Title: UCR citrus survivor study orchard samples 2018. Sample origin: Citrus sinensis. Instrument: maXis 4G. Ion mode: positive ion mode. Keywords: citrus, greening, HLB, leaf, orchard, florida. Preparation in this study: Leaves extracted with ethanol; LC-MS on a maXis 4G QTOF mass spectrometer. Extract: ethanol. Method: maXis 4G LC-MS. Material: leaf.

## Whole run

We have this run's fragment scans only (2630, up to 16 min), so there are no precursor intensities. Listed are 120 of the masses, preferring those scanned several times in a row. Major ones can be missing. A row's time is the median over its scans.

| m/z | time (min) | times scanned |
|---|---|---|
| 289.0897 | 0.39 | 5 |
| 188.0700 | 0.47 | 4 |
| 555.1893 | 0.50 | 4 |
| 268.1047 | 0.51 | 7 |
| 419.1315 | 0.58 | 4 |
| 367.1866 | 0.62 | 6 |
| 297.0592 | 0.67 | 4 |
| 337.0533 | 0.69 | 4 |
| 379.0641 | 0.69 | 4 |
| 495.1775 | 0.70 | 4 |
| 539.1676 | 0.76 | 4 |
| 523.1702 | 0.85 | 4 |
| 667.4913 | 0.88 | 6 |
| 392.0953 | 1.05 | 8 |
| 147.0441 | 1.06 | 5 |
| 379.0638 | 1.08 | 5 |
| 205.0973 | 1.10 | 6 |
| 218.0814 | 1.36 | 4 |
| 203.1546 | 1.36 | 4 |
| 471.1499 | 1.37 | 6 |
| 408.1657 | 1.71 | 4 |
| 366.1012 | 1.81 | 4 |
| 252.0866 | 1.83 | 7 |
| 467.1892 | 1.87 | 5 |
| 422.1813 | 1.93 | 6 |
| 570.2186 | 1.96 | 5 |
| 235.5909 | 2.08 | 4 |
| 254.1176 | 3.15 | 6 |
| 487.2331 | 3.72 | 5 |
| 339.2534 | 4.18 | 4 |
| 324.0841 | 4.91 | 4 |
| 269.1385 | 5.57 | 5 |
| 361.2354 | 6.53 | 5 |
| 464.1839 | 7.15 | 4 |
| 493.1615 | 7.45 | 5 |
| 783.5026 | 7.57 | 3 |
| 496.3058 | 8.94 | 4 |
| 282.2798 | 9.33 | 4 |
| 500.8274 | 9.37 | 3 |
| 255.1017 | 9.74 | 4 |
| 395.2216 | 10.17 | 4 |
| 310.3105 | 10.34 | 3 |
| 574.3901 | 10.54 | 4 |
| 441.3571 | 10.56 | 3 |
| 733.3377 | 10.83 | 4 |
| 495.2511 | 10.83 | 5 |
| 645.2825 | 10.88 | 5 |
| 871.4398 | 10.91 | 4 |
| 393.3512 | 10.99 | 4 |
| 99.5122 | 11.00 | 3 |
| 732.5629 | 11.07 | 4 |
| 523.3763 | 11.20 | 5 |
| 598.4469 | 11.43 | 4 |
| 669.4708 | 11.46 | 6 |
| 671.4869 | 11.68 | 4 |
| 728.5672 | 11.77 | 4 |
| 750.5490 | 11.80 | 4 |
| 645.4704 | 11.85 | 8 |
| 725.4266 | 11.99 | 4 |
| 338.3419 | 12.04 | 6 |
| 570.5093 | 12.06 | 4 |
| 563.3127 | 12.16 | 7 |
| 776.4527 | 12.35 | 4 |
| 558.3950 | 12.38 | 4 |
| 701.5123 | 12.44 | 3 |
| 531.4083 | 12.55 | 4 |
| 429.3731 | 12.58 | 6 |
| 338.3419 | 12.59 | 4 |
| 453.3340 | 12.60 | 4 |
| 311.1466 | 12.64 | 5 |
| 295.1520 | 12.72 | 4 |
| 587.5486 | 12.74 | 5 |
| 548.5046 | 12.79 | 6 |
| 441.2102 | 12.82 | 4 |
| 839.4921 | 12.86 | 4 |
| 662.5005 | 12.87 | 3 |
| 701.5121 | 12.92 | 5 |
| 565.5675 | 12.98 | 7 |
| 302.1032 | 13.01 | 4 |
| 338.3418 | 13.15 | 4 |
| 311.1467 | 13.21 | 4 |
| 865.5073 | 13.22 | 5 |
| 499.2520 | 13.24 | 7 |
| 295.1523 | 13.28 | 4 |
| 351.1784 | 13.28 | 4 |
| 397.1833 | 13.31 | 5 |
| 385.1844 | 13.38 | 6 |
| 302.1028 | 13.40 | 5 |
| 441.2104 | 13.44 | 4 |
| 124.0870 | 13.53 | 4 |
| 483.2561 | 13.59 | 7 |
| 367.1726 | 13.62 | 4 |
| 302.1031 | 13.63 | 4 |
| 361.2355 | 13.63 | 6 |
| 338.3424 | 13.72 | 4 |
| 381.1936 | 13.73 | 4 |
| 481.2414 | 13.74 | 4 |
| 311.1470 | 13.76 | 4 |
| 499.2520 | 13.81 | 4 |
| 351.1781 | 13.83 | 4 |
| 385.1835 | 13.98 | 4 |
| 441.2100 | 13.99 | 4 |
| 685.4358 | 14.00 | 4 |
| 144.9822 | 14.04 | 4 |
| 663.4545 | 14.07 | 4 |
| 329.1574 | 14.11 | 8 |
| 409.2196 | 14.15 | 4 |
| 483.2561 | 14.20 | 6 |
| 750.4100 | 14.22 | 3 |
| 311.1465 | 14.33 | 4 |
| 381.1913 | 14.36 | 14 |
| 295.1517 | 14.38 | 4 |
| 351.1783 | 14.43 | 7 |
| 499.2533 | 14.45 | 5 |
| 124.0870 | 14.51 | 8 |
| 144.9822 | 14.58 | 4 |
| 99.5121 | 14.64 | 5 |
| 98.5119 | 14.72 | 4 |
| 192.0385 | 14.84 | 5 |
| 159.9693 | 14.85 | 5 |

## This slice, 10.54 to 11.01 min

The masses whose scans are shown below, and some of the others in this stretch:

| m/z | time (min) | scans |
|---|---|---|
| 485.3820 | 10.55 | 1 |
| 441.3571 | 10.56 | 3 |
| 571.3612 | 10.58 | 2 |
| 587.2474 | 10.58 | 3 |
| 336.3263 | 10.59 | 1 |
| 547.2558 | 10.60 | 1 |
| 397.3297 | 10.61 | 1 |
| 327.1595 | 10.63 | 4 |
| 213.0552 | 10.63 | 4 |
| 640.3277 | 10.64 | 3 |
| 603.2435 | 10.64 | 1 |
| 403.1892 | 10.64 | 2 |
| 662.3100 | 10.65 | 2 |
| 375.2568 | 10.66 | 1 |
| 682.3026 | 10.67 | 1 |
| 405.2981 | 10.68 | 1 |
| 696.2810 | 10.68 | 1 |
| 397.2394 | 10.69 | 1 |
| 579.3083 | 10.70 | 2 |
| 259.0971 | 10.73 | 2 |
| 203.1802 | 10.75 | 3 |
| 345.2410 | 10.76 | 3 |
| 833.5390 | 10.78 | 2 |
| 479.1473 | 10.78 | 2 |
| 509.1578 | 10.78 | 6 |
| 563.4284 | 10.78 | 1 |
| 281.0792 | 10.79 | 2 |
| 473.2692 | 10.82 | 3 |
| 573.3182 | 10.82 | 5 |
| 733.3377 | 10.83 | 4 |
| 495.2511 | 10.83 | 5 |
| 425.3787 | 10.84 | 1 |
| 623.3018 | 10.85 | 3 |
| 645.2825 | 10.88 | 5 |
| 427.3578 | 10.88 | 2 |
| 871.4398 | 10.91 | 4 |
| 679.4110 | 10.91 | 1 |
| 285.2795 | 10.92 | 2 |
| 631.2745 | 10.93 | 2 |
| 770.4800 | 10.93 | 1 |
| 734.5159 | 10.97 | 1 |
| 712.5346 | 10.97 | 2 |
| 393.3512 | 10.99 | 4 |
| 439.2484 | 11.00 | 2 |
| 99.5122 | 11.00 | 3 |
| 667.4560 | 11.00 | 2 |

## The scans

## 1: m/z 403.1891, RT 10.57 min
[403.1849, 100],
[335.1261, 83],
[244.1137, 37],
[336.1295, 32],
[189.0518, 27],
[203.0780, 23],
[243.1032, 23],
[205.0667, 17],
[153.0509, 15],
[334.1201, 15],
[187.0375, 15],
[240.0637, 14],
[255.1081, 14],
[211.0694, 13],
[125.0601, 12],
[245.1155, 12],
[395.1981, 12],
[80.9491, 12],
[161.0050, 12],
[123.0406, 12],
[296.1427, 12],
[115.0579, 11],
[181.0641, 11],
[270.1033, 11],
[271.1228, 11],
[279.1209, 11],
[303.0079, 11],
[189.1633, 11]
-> Mass differences fit C5H8 to 335.1261. By mass alone: 125.0601 C7H9O2+. No formula scored well. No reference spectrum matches.

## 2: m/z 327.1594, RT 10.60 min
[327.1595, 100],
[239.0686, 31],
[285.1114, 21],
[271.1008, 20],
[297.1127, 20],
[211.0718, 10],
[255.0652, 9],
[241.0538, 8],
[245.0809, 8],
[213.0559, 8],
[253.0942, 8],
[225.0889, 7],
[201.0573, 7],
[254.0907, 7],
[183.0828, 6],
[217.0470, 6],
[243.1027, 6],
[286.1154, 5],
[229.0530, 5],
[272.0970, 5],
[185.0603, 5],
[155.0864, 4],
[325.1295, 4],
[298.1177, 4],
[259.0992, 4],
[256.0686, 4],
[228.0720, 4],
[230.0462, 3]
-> Ion formula C20H23O4+; adduct and structure open. A better scan would help confirm this.

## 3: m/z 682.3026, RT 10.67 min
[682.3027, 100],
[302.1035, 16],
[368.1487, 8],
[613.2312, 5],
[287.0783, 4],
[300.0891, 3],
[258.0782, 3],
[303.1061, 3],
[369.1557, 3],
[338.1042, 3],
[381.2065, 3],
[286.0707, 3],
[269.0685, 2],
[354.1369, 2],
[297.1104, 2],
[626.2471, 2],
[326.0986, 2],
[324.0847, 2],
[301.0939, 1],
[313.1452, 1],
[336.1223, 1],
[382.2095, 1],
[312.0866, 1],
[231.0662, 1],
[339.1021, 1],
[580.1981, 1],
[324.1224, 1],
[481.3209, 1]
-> Ion C40H44NO9+, likely [M+H]+ of C40H43NO9; structure open. Class: Quinolines and derivatives.
Chance of each structure for C40H43NO9 [M+H]+:
- C=CC(C)(C)c1cc2c(O)c3c(c(C(C)(C)C=C)c2oc1=O)OC(C)(C)CC3c1c(OC)cc(O)c2c(=O)c3ccc(OC)c(OC)c3[nH]c12 48%
- none of these 52%
Peak formulas, by exact mass:
- 269.0685 = C15H11NO4+•
- 286.0707 = C15H12NO5+
- 287.0783 = C15H13NO5+•
- 302.1035 = C16H16NO5+
- 312.0866 = C17H14NO5+
- 324.1224 = C19H18NO4+
- 326.0986 = C15H18O8+•
- 336.1223 = C20H18NO4+
- 339.1021 = C23H15O3+
- 368.1487 = C21H22NO5+
- 369.1557 = C18H25O8+
- 381.2065 = C24H29O4+
- 580.1981 = C34H30NO8+
- 613.2312 = C35H35NO9+•
- 682.3027 = precursor

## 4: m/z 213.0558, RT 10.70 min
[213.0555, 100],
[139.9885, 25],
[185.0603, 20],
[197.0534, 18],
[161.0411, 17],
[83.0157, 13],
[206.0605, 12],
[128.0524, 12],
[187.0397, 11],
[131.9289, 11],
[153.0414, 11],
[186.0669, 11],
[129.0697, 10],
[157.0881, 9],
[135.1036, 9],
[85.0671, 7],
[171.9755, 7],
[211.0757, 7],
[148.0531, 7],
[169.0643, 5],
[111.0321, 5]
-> Tentative composition C13H9O3+. A better scan would help confirm this.

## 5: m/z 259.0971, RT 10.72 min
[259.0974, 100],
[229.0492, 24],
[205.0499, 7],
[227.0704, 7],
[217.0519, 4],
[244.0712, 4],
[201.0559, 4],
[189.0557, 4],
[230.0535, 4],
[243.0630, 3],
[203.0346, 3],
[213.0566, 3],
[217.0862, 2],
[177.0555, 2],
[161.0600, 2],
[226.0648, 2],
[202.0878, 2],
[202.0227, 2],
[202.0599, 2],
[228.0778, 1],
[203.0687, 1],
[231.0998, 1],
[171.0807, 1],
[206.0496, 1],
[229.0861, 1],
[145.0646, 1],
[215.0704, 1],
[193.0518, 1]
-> Mass differences fit CH4O to 227.0704, C4H8 to 203.0346. Tentative formulas, best first: C15H15O4+ 0.95. The first would be C15H14O4 as [M+H]+. Under C15H15O4+: peaks explained: 229.0492 C13H9O4+, 227.0704 C14H11O3+, 217.0862 C13H13O3+, 205.0499 C11H9O4+, 203.0346 C11H7O4+, 177.0555 C10H9O3+, 161.0600 C10H9O2+. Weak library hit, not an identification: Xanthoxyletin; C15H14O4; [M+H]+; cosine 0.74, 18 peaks.

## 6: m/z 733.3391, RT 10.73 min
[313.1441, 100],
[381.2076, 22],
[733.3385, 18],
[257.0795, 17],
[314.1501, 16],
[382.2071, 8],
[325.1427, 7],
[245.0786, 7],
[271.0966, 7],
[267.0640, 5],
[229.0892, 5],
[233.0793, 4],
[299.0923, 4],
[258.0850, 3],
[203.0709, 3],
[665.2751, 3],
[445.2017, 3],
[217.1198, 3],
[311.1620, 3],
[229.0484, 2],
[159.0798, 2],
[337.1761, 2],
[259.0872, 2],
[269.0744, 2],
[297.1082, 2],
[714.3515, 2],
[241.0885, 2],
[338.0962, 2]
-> Tentative composition C45H49O9+.
Peak formulas, by exact mass:
- 257.0795 = C15H13O4+
- 267.0640 = C16H11O4+
- 271.0966 = C16H15O4+
- 313.1441 = C19H21O4+
- 325.1427 = C20H21O4+
- 381.2076 = C24H29O4+
- 733.3385 = precursor

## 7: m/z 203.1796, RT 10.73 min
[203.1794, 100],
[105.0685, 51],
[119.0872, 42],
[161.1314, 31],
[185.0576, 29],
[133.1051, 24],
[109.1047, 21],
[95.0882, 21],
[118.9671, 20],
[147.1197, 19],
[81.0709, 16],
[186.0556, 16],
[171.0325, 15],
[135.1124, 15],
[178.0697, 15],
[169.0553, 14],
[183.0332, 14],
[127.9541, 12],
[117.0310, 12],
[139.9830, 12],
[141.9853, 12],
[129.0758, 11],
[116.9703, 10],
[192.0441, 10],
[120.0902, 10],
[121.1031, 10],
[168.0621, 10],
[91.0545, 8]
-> Ion formula C15H23+; adduct and structure open. Much of the strong signal is not assigned to this ion.

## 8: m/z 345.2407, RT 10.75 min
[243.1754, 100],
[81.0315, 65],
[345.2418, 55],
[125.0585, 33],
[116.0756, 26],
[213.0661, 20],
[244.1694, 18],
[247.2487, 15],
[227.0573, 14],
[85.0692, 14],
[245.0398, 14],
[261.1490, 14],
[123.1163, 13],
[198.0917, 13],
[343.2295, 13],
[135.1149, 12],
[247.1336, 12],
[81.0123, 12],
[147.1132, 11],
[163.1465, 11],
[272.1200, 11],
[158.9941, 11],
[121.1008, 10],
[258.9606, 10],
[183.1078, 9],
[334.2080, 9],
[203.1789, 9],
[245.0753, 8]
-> Tentative composition C20H34NaO3+.

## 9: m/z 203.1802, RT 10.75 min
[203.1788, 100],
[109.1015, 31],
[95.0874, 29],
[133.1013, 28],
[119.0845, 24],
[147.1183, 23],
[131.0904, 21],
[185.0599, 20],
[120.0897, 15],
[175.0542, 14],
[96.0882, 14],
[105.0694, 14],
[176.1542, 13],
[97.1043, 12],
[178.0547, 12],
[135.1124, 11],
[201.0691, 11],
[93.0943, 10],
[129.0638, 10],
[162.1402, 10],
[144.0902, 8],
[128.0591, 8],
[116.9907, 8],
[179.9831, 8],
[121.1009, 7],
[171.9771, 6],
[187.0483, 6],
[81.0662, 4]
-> Tentative composition C15H23+.

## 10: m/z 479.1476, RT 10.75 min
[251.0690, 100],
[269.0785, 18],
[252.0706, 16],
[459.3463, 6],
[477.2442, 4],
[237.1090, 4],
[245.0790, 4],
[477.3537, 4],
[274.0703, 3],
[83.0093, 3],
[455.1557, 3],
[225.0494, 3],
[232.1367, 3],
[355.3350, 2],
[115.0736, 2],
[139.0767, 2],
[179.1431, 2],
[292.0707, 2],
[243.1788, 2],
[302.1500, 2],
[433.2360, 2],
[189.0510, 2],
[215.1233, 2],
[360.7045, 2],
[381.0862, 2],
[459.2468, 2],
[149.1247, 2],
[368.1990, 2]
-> Tentative composition C28H24NaO6+. A better scan would help confirm this.
Peak formulas, by exact mass:
- 251.0690 = C16H11O3+
- 269.0785 = C14H14NaO4+

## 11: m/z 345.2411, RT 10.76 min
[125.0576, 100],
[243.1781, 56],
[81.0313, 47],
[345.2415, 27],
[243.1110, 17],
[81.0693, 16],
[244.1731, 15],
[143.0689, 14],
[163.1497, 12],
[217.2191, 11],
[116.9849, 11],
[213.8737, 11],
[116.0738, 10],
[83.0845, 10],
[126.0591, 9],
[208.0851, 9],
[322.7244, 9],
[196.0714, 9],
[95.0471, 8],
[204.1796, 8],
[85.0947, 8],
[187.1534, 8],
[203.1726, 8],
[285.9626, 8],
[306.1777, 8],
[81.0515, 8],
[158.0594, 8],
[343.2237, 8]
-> Tentative composition C20H34NaO3+. A better scan would help confirm this.
Peak formulas, by exact mass:
- 81.0313 = C3H6NaO+
- 81.0693 = C6H9+
- 83.0845 = C6H11+
- 95.0471 = C4H8NaO+
- 125.0576 = C5H10NaO2+
- 345.2415 = precursor

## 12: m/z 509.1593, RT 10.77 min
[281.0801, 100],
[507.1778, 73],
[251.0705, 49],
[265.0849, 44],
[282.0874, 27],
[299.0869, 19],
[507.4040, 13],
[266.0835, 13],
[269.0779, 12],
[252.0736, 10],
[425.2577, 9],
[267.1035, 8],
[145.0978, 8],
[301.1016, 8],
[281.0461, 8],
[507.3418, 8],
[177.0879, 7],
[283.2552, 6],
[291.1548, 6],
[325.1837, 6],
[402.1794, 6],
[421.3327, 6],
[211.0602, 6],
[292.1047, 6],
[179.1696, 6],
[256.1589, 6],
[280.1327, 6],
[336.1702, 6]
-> Likely metal adduct ion.

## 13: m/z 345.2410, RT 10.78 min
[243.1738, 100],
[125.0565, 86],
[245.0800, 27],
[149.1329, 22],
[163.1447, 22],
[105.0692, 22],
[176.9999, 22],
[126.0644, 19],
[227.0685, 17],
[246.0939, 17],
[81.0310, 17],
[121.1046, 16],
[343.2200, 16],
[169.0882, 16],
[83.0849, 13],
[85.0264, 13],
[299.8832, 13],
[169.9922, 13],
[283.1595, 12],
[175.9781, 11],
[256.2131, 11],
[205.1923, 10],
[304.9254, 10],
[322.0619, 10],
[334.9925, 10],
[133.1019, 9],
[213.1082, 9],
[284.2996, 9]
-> Ion C20H34NaO3+, likely [M+Na]+ of C20H34O3; structure open. A better scan would help confirm this.
Peak formulas, by exact mass:
- 81.0310 = C3H6NaO+
- 83.0849 = C6H11+
- 85.0264 = C2H6NaO2+
- 105.0692 = C8H9+
- 125.0565 = C5H10NaO2+
- 133.1019 = C10H13+
- 149.1329 = C11H17+
- 243.1738 = C17H23O+

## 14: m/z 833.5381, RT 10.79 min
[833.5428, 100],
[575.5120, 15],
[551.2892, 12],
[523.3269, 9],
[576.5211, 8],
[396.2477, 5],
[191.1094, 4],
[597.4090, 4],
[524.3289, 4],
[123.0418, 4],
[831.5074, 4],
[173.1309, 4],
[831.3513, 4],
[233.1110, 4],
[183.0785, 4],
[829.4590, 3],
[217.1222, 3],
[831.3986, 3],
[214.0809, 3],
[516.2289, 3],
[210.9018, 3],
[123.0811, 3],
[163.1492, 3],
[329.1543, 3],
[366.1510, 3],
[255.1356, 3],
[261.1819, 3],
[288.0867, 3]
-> By mass alone: 123.0811 C8H11O+. No formula scored well. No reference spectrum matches.

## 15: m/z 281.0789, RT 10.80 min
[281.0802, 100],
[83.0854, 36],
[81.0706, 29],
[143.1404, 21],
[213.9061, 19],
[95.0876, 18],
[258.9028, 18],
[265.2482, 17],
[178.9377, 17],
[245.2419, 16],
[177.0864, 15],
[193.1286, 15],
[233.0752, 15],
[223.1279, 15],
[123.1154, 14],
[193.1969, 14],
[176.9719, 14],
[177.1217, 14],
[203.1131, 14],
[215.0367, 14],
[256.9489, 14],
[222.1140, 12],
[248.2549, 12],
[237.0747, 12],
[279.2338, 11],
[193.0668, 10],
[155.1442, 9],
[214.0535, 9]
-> Mass differences fit CH4S to 233.0752. By mass alone: 83.0854 C6H11+, 81.0706 C6H9+. No formula scored well. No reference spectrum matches.

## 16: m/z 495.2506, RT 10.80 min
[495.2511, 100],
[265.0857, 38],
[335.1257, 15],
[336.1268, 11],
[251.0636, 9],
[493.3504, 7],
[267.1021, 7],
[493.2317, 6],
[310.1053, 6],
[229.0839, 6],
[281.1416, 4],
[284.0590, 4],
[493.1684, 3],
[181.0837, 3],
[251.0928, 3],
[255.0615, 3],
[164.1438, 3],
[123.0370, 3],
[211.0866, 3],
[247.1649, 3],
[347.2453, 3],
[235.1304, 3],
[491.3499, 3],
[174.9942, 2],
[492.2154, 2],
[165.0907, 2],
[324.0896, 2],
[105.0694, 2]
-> By mass alone: 164.1438 C11H18N+, 105.0694 C8H9+. No formula scored well. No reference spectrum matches.

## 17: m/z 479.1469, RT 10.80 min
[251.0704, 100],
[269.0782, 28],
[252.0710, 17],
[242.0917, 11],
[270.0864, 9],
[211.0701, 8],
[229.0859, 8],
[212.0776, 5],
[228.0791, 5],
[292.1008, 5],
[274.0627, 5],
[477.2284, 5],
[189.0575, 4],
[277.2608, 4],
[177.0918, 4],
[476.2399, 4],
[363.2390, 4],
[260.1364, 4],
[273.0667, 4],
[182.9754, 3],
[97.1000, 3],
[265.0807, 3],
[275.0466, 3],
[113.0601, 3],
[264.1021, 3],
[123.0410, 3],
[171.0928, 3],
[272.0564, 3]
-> Tentative composition C28H24NaO6+. A better scan would help confirm this.
Peak formulas, by exact mass:
- 177.0918 = C11H13O2+
- 229.0859 = C14H13O3+
- 242.0917 = C13H15NaO3+•
- 251.0704 = C16H11O3+
- 269.0782 = C14H14NaO4+

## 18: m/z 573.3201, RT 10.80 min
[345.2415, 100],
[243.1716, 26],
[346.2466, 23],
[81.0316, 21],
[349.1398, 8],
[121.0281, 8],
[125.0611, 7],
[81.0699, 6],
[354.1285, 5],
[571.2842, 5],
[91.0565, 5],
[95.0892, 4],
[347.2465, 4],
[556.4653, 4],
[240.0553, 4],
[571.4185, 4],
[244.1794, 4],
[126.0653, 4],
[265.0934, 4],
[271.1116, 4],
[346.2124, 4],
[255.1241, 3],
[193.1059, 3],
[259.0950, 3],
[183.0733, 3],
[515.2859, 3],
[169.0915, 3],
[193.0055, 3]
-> Tentative composition C34H46NaO6+.
Peak formulas, by exact mass:
- 81.0316 = C3H6NaO+
- 81.0699 = C6H9+
- 121.0281 = C7H5O2+
- 243.1716 = C15H24NaO+
- 349.1398 = C20H22NaO4+

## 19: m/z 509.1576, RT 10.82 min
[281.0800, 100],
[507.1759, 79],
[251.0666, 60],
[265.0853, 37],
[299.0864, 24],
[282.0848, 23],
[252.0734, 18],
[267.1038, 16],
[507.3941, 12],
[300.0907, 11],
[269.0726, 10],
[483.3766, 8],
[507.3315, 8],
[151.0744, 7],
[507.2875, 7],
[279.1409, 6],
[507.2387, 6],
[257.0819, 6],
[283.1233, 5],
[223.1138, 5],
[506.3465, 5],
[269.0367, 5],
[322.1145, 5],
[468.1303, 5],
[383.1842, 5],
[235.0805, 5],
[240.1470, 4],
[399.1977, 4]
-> Likely metal adduct ion.

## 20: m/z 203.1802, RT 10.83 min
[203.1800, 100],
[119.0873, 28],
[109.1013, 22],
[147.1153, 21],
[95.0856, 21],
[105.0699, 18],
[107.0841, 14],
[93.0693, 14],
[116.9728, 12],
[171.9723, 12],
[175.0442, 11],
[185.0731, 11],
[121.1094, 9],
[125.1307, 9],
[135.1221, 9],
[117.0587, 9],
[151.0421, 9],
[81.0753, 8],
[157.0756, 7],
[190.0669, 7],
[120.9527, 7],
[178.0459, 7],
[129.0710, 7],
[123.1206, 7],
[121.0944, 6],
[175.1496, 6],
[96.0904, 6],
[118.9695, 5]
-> Tentative composition C15H23+.

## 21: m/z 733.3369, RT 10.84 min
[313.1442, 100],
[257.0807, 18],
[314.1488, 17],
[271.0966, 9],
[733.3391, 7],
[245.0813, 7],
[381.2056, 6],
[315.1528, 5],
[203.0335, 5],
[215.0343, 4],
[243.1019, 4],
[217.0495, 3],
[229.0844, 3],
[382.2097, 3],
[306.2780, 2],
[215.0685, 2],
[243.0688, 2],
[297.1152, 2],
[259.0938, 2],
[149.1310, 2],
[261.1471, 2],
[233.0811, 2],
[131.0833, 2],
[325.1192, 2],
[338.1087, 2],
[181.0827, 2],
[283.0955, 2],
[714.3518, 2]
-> Tentative composition C45H49O9+.
Peak formulas, by exact mass:
- 203.0335 = C11H7O4+
- 215.0343 = C12H7O4+
- 245.0813 = C14H13O4+
- 257.0807 = C15H13O4+
- 271.0966 = C16H15O4+
- 313.1442 = C19H21O4+
- 381.2056 = C24H29O4+
- 733.3391 = precursor

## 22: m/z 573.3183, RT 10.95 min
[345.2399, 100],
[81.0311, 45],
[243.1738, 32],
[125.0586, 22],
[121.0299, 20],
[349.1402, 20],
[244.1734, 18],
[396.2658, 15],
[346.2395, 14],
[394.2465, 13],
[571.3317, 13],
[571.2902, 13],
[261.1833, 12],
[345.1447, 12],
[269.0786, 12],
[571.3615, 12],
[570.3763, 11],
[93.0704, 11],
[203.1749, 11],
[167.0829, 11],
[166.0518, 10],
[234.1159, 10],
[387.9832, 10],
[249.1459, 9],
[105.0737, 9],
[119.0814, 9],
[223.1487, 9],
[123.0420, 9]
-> By mass alone: 119.0814 C4H11N2O2+, 93.0704 C7H9+. No formula scored well. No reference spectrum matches.

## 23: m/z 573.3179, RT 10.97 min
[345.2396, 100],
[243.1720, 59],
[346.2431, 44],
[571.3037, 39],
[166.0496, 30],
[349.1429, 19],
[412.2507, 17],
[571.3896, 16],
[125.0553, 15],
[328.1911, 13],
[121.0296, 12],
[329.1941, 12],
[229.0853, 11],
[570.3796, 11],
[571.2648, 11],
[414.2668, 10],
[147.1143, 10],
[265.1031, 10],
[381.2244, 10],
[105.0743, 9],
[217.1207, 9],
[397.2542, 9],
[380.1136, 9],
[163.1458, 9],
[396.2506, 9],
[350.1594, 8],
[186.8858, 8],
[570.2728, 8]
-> No formula scored well. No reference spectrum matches.

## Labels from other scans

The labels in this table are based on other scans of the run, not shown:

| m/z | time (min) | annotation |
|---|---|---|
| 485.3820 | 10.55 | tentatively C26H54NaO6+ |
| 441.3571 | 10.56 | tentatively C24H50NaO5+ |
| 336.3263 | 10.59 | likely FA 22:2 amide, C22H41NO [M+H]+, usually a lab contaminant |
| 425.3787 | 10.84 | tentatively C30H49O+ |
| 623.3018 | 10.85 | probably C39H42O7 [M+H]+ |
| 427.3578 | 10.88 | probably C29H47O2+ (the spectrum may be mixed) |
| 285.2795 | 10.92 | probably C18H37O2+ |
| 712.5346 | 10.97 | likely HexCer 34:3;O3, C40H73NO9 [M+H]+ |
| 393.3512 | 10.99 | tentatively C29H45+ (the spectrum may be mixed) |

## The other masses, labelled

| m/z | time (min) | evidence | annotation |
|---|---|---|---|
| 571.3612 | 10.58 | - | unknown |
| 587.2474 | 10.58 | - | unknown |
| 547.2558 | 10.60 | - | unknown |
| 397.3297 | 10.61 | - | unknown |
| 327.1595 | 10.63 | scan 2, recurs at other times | probably C20H23O4+ (perhaps background, or a peak's tail) |
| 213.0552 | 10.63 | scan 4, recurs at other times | tentatively C13H9O3+ (perhaps background, or a peak's tail) |
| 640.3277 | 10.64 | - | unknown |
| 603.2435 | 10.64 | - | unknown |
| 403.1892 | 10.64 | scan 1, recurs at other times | unknown (perhaps background, or a peak's tail) |
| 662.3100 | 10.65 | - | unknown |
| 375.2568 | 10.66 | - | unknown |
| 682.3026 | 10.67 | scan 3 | probably C40H43NO9 [M+H]+ |
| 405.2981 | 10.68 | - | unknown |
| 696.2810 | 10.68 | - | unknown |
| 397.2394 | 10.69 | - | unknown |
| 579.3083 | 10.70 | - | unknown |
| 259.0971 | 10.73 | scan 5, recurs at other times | unknown (perhaps background, or a peak's tail) |
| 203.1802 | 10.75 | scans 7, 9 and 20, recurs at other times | probably C15H23+ (the spectrum may be mixed) (perhaps background, or a peak's tail) |
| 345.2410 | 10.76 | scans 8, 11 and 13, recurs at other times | probably C20H34O3 [M+Na]+ (perhaps background, or a peak's tail) |
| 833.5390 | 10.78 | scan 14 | unknown |
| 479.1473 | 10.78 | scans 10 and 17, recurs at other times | tentatively C28H24NaO6+ (perhaps background, or a peak's tail) |
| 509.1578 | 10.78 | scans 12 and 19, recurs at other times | probably a metal adduct ion (perhaps background, or a peak's tail) |
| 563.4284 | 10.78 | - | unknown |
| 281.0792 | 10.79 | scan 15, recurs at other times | unknown (perhaps background, or a peak's tail) |
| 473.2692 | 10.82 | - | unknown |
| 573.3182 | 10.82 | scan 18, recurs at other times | tentatively C34H46NaO6+ (perhaps background, or a peak's tail) |
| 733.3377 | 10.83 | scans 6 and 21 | tentatively C45H49O9+ |
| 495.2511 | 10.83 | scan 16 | unknown |
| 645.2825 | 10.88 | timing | probably [M+Na]+ of the molecule that gives 623.3018 (C39H42O7) |
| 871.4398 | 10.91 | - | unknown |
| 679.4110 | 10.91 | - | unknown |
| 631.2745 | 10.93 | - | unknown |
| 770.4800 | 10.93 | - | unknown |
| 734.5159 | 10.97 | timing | probably [M+Na]+ of the molecule that gives 712.5346 (likely HexCer 34:3;O3) |
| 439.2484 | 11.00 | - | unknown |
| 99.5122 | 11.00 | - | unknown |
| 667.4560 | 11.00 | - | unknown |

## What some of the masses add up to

- At 10.85 min, 2 masses probably come from one molecule, C39H42O7: 623.3018 [M+H]+ and 645.2825 [M+Na]+.
- At 10.97 min, 2 masses probably come from one molecule, likely HexCer 34:3;O3 (C40H73NO9): 712.5346 [M+H]+ and 734.5159 [M+Na]+.